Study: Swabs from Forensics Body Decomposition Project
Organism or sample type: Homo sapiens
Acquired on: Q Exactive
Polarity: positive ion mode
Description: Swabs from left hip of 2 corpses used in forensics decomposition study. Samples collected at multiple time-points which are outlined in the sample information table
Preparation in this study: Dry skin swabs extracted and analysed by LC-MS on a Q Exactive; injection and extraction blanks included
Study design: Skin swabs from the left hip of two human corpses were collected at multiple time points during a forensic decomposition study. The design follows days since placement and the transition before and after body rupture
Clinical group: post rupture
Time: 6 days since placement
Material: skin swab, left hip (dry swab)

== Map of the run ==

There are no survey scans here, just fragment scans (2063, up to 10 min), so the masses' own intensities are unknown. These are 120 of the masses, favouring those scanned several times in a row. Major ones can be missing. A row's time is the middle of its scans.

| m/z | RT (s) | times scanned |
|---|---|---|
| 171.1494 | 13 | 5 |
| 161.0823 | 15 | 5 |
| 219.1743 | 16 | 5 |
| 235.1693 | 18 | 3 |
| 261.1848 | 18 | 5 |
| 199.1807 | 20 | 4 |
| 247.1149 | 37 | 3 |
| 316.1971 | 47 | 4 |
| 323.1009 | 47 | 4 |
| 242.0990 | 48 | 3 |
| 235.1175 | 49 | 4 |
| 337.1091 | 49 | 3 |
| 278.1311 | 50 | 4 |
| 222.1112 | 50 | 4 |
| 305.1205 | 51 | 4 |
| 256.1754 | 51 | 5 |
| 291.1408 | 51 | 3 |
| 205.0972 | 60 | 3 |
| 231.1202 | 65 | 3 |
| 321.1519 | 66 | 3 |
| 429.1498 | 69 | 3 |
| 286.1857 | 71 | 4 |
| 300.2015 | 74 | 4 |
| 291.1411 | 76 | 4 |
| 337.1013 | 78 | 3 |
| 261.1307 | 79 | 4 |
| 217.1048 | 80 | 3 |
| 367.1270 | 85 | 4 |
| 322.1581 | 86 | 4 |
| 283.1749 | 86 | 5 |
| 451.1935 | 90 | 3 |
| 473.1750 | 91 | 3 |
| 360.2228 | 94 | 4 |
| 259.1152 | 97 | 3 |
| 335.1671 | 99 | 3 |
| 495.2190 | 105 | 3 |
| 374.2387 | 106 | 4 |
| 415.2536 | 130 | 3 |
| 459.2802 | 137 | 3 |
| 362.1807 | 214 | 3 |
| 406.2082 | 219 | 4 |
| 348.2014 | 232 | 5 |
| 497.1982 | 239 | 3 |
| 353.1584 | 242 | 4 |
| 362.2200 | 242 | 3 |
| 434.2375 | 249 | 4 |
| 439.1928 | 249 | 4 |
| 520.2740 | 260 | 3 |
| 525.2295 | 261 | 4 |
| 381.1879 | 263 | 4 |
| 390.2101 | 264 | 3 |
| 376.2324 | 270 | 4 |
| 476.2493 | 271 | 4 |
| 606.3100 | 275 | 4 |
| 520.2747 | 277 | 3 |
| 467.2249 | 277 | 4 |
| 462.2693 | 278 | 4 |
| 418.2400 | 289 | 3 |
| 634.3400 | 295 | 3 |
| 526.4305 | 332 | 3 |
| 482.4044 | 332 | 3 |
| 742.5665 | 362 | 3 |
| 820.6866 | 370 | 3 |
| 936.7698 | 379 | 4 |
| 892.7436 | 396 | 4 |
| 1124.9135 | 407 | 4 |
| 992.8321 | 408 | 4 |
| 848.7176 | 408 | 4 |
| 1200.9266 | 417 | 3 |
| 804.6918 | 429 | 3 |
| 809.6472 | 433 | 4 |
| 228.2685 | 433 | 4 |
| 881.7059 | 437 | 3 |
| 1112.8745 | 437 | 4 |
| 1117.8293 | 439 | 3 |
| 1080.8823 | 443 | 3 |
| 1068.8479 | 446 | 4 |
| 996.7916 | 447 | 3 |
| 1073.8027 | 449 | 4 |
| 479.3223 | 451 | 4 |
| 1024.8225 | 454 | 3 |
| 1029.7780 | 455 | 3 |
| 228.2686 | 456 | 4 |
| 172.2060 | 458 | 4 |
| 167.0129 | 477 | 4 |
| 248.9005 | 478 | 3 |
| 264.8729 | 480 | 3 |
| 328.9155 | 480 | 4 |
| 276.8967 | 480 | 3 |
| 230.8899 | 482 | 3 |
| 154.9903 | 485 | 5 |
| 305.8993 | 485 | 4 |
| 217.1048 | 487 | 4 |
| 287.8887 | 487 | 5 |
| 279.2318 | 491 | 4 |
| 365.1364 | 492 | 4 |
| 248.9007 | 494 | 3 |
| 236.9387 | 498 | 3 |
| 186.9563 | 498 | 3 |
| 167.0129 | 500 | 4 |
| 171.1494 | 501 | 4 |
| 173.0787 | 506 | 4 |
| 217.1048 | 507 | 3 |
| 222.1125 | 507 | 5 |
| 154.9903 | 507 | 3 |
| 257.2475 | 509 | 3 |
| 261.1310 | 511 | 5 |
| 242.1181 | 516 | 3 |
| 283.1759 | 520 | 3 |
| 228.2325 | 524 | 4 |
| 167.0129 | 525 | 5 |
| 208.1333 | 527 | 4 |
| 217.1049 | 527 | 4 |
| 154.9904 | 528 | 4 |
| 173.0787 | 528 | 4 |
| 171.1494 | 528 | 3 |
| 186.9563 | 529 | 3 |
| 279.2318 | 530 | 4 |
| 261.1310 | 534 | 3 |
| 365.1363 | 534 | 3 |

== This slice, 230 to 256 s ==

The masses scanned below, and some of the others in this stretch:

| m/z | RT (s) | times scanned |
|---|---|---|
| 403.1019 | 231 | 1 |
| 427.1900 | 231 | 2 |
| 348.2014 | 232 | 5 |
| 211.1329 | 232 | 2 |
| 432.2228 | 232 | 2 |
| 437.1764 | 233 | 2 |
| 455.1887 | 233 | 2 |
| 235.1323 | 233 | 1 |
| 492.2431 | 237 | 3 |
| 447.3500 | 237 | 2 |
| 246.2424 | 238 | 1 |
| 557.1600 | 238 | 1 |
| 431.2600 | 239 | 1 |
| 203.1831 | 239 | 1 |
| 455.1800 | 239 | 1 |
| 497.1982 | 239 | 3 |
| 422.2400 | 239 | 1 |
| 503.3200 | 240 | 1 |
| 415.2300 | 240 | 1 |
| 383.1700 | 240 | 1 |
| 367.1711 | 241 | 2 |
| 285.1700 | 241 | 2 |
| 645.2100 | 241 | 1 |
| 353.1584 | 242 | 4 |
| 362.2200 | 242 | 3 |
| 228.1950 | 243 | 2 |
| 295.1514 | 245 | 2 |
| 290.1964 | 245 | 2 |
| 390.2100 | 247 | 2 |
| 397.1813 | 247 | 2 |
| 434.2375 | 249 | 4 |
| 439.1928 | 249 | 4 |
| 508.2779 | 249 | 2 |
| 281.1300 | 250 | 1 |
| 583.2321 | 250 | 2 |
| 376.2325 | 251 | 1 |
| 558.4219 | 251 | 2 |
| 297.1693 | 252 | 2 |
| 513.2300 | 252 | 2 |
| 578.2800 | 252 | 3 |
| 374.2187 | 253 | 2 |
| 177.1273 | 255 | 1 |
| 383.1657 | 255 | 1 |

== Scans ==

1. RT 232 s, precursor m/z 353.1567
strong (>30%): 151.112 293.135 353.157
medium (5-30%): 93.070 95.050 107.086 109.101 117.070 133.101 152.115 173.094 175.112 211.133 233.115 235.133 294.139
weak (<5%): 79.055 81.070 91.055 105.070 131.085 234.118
C16H26NaO7+; most likely C16H26O7 as [M+Na]+. No structure assigned.
Peaks: m/z 79.055 C6H7+ | m/z 81.070 C6H9+ | m/z 91.055 C7H7+ | m/z 93.070 C7H9+ | m/z 95.050 C6H7O+ | m/z 105.070 C8H9+ | m/z 107.086 C8H11+ | m/z 109.101 C8H13+ | m/z 117.070 C9H9+ | m/z 131.085 C10H11+ | m/z 151.112 C10H15O+ | m/z 173.094 C10H14NaO+ | m/z 233.115 C12H18NaO3+ | m/z 293.135 C14H22NaO5+ loss of C2H4O2 | m/z 353.157 C16H26NaO7+ precursor

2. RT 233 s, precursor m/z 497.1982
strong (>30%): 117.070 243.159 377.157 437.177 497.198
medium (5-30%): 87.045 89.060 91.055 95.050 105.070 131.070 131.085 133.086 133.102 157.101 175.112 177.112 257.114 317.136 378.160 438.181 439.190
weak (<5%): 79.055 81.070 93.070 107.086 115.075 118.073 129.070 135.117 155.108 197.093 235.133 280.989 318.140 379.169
C22H34NaO11+; most likely C22H34O11 as [M+Na]+. No structure assigned.
Peaks: m/z 79.055 C6H7+ | m/z 81.070 C6H9+ | m/z 87.045 C4H7O2+ | m/z 89.060 C4H9O2+ | m/z 91.055 C7H7+ | m/z 93.070 C7H9+ | m/z 95.050 C6H7O+ | m/z 105.070 C8H9+ | m/z 107.086 C8H11+ | m/z 115.075 C6H11O2+ | m/z 117.070 C9H9+ | m/z 129.070 C10H9+ | m/z 131.070 C6H11O3+ | m/z 131.085 C10H11+ | m/z 135.117 C10H15+ | m/z 155.108 C9H15O2+ | m/z 157.101 C12H13+ | m/z 197.093 C12H14NaO+ | m/z 257.114 C14H18NaO3+ | m/z 280.989 C9H6NaO9+ | m/z 317.136 C16H22NaO5+ | m/z 437.177 C20H30NaO9+ loss of C2H4O2 | m/z 439.190 C20H32NaO9+ loss of C2H2O2 | m/z 497.198 C22H34NaO11+ precursor

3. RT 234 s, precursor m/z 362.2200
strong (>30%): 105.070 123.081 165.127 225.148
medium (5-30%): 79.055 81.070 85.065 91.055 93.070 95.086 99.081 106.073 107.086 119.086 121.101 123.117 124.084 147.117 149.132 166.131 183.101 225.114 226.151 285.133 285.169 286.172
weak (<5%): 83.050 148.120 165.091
C17H32NO7+; most likely C17H28O7 as [M+NH4]+. No structure assigned. Likely class: Carboxylic acids and derivatives.
Peaks: m/z 79.055 C6H7+ | m/z 81.070 C6H9+ | m/z 83.050 C5H7O+ | m/z 85.065 C5H9O+ | m/z 91.055 C7H7+ | m/z 93.070 C7H9+ | m/z 95.086 C7H11+ | m/z 99.081 C6H11O+ | m/z 105.070 C8H9+ | m/z 107.086 C8H11+ | m/z 119.086 C9H11+ | m/z 121.101 C9H13+ | m/z 123.081 C8H11O+ | m/z 123.117 C9H15+ | m/z 147.117 C11H15+ | m/z 149.132 C11H17+ | m/z 165.091 C10H13O2+ | m/z 165.127 C11H17O+ | m/z 183.101 C10H15O3+ | m/z 225.148 C13H21O3+ | m/z 285.133 C14H21O6+ | m/z 285.169 C15H25O5+ loss of C2H7NO2

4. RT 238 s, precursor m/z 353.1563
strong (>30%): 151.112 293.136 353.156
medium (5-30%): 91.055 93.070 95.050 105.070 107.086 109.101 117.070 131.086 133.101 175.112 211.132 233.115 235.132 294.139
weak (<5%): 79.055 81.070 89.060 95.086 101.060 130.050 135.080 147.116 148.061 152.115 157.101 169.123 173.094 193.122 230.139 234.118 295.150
C16H26NaO7+; most likely C16H26O7 as [M+Na]+. No structure assigned.
Peaks: m/z 79.055 C6H7+ | m/z 81.070 C6H9+ | m/z 89.060 C4H9O2+ | m/z 91.055 C7H7+ | m/z 93.070 C7H9+ | m/z 95.050 C6H7O+ | m/z 95.086 C7H11+ | m/z 101.060 C5H9O2+ | m/z 105.070 C8H9+ | m/z 107.086 C8H11+ | m/z 109.101 C8H13+ | m/z 117.070 C9H9+ | m/z 131.086 C10H11+ | m/z 135.080 C9H11O+ | m/z 151.112 C10H15O+ | m/z 157.101 C12H13+ | m/z 169.123 C10H17O2+ | m/z 173.094 C10H14NaO+ | m/z 175.112 C12H15O+ | m/z 233.115 C12H18NaO3+ | m/z 293.136 C14H22NaO5+ loss of C2H4O2 | m/z 295.150 C14H24NaO5+ loss of C2H2O2 | m/z 353.156 C16H26NaO7+ precursor

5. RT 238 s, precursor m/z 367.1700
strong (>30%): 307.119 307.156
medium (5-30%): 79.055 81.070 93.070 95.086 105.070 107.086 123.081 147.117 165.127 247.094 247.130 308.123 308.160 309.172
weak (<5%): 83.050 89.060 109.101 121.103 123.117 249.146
By mass alone: 93.070 C7H9+, 81.070 C6H9+, 79.055 C6H7+. Ranked ion formulas (unconfirmed): C17H28NaO7+ 0.09. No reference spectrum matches.

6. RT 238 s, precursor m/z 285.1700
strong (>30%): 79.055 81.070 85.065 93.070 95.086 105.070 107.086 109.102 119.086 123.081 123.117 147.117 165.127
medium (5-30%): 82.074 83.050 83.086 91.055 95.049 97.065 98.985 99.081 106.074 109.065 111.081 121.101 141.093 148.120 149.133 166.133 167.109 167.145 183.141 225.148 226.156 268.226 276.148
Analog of FA 12:2;O2; mass difference +56.0262, +C3H4O. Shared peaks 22, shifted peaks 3. That gives C15H24O5 ([M+H]+). Treat the relationship as a lead only.
Peaks: m/z 79.055 C6H7+ | m/z 81.070 C6H9+ | m/z 83.050 C5H7O+ | m/z 83.086 C6H11+ | m/z 85.065 C5H9O+ | m/z 91.055 C7H7+ | m/z 93.070 C7H9+ | m/z 95.049 C6H7O+ | m/z 95.086 C7H11+ | m/z 97.065 C6H9O+ | m/z 99.081 C6H11O+ | m/z 105.070 C8H9+ | m/z 107.086 C8H11+ | m/z 109.065 C7H9O+ | m/z 109.102 C8H13+ | m/z 111.081 C7H11O+ | m/z 119.086 C9H11+ | m/z 121.101 C9H13+ | m/z 123.081 C8H11O+ | m/z 123.117 C9H15+ | m/z 141.093 C8H13O2+ | m/z 147.117 C11H15+ | m/z 165.127 C11H17O+

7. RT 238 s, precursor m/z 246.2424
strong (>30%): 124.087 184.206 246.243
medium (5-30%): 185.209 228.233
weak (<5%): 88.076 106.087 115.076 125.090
C14H32NO2+; most likely C14H31NO2 as [M+H]+. No structure assigned.

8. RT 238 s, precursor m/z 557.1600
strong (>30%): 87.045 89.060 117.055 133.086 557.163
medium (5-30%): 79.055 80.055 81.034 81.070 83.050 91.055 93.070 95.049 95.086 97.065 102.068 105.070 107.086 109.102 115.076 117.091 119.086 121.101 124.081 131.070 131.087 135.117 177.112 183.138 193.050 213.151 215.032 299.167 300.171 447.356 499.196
By mass alone: 89.060 C4H9O2+, 87.045 C4H7O2+, 81.070 C6H9+, 79.055 C6H7+. Possible markers: 89.060 (polyethylene glycol unit). Ranked ion formulas (unconfirmed): C35H25O7+ 0.11. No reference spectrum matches.

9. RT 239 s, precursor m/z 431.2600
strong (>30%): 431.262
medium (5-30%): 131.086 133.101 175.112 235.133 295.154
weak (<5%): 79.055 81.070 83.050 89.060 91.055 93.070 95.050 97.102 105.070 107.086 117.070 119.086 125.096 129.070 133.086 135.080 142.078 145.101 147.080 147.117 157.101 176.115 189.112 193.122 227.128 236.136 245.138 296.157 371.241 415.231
Neutral losses: C2H4O2 to 371.241. By mass alone: 97.102 C7H13+, 89.060 C4H9O2+, 81.070 C6H9+, 79.055 C6H7+. Possible markers: 89.060 (polyethylene glycol unit). No formula scored well. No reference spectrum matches.

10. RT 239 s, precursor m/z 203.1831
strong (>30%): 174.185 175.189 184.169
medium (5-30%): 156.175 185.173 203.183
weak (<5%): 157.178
C11H24NO2+; most likely C11H23NO2 as [M+H]+. No structure assigned. What was isolated is the M+1 isotope of that ion.

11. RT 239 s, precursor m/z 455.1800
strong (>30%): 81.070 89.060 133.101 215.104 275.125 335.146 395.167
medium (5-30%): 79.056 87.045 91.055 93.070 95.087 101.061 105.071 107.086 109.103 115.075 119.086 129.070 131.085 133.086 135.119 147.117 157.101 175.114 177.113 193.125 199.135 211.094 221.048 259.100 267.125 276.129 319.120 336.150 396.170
By mass alone: 135.119 C10H15+, 109.103 C8H13+, 95.087 C7H11+, 91.055 C7H7+, 89.060 C4H9O2+, 87.045 C4H7O2+, 81.070 C6H9+, 79.056 C6H7+. Possible markers: 89.060 (polyethylene glycol unit). No formula scored well. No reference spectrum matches.

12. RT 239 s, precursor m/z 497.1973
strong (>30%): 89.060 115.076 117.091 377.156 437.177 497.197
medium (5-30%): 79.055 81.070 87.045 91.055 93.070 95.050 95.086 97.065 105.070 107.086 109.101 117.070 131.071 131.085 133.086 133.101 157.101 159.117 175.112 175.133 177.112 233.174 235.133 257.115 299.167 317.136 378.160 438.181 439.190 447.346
C22H34NaO11+; most likely C22H34O11 as [M+Na]+. No structure assigned. A better scan would help confirm this.
Peaks: m/z 79.055 C6H7+ | m/z 81.070 C6H9+ | m/z 87.045 C4H7O2+ | m/z 89.060 C4H9O2+ | m/z 91.055 C7H7+ | m/z 93.070 C7H9+ | m/z 95.050 C6H7O+ | m/z 95.086 C7H11+ | m/z 97.065 C6H9O+ | m/z 105.070 C8H9+ | m/z 107.086 C8H11+ | m/z 109.101 C8H13+ | m/z 115.076 C6H11O2+ | m/z 117.070 C9H9+ | m/z 117.091 C6H13O2+ | m/z 131.071 C6H11O3+ | m/z 131.085 C10H11+ | m/z 157.101 C12H13+ | m/z 159.117 C12H15+ | m/z 175.112 C12H15O+ | m/z 175.133 C9H19O3+ | m/z 233.174 C12H25O4+ | m/z 257.115 C14H18NaO3+ | m/z 299.167 C19H23O3+ | m/z 317.136 C16H22NaO5+ | m/z 437.177 C20H30NaO9+ loss of C2H4O2 | m/z 439.190 C20H32NaO9+ loss of C2H2O2 | m/z 497.197 C22H34NaO11+ precursor

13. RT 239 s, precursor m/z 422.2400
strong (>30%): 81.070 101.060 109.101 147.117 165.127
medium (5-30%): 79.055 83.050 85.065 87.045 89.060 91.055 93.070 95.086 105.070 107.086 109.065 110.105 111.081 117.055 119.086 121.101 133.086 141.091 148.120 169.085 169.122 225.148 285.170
C19H36NO9+; most likely C19H32O9 as [M+NH4]+. No structure assigned.
Peaks: m/z 79.055 C6H7+ | m/z 81.070 C6H9+ | m/z 83.050 C5H7O+ | m/z 85.065 C5H9O+ | m/z 87.045 C4H7O2+ | m/z 89.060 C4H9O2+ | m/z 91.055 C7H7+ | m/z 93.070 C7H9+ | m/z 95.086 C7H11+ | m/z 101.060 C5H9O2+ | m/z 105.070 C8H9+ | m/z 107.086 C8H11+ | m/z 109.065 C7H9O+ | m/z 109.101 C8H13+ | m/z 111.081 C7H11O+ | m/z 117.055 C5H9O3+ | m/z 119.086 C9H11+ | m/z 121.101 C9H13+ | m/z 141.091 C8H13O2+ | m/z 147.117 C11H15+ | m/z 165.127 C11H17O+ | m/z 169.085 C9H13O3+ | m/z 169.122 C10H17O2+ | m/z 225.148 C13H21O3+ | m/z 285.170 C15H25O5+

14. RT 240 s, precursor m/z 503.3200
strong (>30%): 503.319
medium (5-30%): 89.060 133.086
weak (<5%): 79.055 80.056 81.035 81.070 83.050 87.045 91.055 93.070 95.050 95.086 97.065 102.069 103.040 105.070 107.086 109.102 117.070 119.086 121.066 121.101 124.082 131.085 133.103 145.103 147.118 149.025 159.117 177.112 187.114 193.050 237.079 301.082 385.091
By mass alone: 109.102 C8H13+, 89.060 C4H9O2+, 87.045 C4H7O2+, 81.070 C6H9+, 79.055 C6H7+. Possible markers: 89.060 (polyethylene glycol unit). No formula scored well. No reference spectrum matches.

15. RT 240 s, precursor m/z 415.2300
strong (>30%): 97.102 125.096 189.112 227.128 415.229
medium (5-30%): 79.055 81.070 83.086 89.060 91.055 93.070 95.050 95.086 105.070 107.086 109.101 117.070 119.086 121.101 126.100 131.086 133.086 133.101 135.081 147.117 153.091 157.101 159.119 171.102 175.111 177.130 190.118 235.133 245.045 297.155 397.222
The ion is C21H35O8+.
Peaks: m/z 79.055 C6H7+ | m/z 81.070 C6H9+ | m/z 83.086 C6H11+ | m/z 89.060 C4H9O2+ | m/z 91.055 C7H7+ | m/z 93.070 C7H9+ | m/z 95.050 C6H7O+ | m/z 95.086 C7H11+ | m/z 97.102 C7H13+ | m/z 105.070 C8H9+ | m/z 107.086 C8H11+ | m/z 109.101 C8H13+ | m/z 117.070 C9H9+ | m/z 119.086 C9H11+ | m/z 121.101 C9H13+ | m/z 125.096 C8H13O+ | m/z 131.086 C10H11+ | m/z 135.081 C9H11O+ | m/z 147.117 C11H15+ | m/z 153.091 C9H13O2+ | m/z 157.101 C12H13+ | m/z 159.119 C12H15+ | m/z 171.102 C9H15O3+ | m/z 175.111 C12H15O+ | m/z 189.112 C9H17O4+ | m/z 227.128 C12H19O4+ | m/z 235.133 C14H19O3+ | m/z 297.155 C12H25O8+ | m/z 397.222 C21H33O7+ loss of H2O | m/z 415.229 C21H35O8+ precursor

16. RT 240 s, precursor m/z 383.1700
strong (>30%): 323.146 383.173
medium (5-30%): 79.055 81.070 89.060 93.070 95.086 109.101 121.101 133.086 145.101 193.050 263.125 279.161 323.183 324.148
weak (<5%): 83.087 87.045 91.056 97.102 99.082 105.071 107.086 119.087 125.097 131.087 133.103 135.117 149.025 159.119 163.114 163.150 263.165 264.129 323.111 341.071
By mass alone: 97.102 C7H13+, 93.070 C7H9+, 89.060 C4H9O2+, 87.045 C4H7O2+, 83.087 C6H11+, 81.070 C6H9+, 79.055 C6H7+. Possible markers: 89.060 (polyethylene glycol unit). No formula scored well. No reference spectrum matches.

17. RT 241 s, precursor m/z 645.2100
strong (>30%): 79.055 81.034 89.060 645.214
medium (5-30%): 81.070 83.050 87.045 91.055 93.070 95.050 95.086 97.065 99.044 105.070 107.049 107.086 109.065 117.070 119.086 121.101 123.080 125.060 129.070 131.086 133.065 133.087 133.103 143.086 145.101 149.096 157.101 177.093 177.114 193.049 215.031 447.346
By mass alone: 89.060 C4H9O2+, 87.045 C4H7O2+, 81.070 C6H9+, 79.055 C6H7+. Possible markers: 89.060 (polyethylene glycol unit). Ranked ion formulas (unconfirmed): C39H33O9+ 0.14. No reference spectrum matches.

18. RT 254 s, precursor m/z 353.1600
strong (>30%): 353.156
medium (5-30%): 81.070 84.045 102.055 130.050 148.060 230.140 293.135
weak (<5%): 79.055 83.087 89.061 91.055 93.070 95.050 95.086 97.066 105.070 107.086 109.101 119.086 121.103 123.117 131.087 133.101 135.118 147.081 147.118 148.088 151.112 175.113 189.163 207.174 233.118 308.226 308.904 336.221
C16H26NaO7+; most likely C16H26O7 as [M+Na]+. No structure assigned. A better scan would help confirm this.
Peaks: m/z 79.055 C6H7+ | m/z 81.070 C6H9+ | m/z 83.087 C6H11+ | m/z 89.061 C4H9O2+ | m/z 91.055 C7H7+ | m/z 93.070 C7H9+ | m/z 95.050 C6H7O+ | m/z 95.086 C7H11+ | m/z 97.066 C6H9O+ | m/z 105.070 C8H9+ | m/z 107.086 C8H11+ | m/z 109.101 C8H13+ | m/z 119.086 C9H11+ | m/z 121.103 C9H13+ | m/z 123.117 C9H15+ | m/z 131.087 C10H11+ | m/z 135.118 C10H15+ | m/z 147.081 C10H11O+ | m/z 147.118 C11H15+ | m/z 151.112 C10H15O+ | m/z 175.113 C12H15O+ | m/z 293.135 C14H22NaO5+ loss of C2H4O2 | m/z 353.156 C16H26NaO7+ precursor

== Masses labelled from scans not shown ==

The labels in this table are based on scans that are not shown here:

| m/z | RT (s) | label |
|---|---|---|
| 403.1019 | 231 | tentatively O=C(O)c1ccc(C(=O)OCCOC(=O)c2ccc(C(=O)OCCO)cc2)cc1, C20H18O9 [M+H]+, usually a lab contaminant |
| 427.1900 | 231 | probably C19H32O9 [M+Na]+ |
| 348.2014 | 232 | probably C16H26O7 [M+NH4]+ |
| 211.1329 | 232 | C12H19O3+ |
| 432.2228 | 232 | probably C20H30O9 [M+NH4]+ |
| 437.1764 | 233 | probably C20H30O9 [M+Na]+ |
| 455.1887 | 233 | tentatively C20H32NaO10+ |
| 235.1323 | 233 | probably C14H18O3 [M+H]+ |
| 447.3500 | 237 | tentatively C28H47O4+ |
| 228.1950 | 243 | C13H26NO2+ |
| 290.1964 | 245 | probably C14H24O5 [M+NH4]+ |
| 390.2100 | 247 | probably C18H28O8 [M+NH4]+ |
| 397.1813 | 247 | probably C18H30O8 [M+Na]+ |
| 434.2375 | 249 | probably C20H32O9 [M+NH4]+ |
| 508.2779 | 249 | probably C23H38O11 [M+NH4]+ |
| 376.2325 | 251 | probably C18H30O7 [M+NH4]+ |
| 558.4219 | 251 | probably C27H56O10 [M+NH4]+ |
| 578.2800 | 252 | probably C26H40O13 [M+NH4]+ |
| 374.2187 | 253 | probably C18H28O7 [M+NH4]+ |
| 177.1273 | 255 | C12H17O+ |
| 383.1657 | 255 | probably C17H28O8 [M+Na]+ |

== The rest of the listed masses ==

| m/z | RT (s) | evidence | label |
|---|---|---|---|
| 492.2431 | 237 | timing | probably [M+NH4]+ of the molecule that gives 497.1982 (C22H34O11) |
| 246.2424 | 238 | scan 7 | probably C14H31NO2 [M+H]+ |
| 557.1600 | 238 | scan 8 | unassigned |
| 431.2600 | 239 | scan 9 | unassigned |
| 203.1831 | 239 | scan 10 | perhaps an isotope peak of C11H24NO2+ |
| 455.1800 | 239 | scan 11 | unassigned |
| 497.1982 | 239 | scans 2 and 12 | probably C22H34O11 [M+Na]+ |
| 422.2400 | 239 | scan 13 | probably C19H32O9 [M+NH4]+ |
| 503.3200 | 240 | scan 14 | unassigned |
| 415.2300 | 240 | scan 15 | C21H35O8+ |
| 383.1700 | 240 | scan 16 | unassigned |
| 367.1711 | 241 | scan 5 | unassigned |
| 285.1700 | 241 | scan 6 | probably C15H24O5 [M+H]+ |
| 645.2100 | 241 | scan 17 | unassigned |
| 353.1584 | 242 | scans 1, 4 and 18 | probably C16H26O7 [M+Na]+ |
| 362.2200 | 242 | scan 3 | probably C17H28O7 [M+NH4]+ |
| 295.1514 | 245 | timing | probably [M+Na]+ of the molecule that gives 290.1964 (C14H24O5) |
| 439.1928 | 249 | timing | probably [M+Na]+ of the molecule that gives 434.2375 (C20H32O9) |
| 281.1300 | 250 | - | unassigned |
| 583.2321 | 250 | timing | probably [M+Na]+ of the molecule that gives 578.2800 (C26H40O13) |
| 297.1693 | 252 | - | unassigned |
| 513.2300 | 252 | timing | probably [M+Na]+ of the molecule that gives 508.2779 (C23H38O11) |

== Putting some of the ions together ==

- At 239 s, 2 masses probably come from one molecule, C22H34O11: 497.1982 [M+Na]+ and 492.2431 [M+NH4]+.
- At 245 s, 2 masses probably come from one molecule, C14H24O5: 290.1964 [M+NH4]+ and 295.1514 [M+Na]+.
- At 249 s, 2 masses probably come from one molecule, C20H32O9: 434.2375 [M+NH4]+ and 439.1928 [M+Na]+.
- At 249 s, 2 masses probably come from one molecule, C23H38O11: 508.2779 [M+NH4]+ and 513.2300 [M+Na]+.
- At 252 s, 2 masses probably come from one molecule, C26H40O13: 578.2800 [M+NH4]+ and 583.2321 [M+Na]+.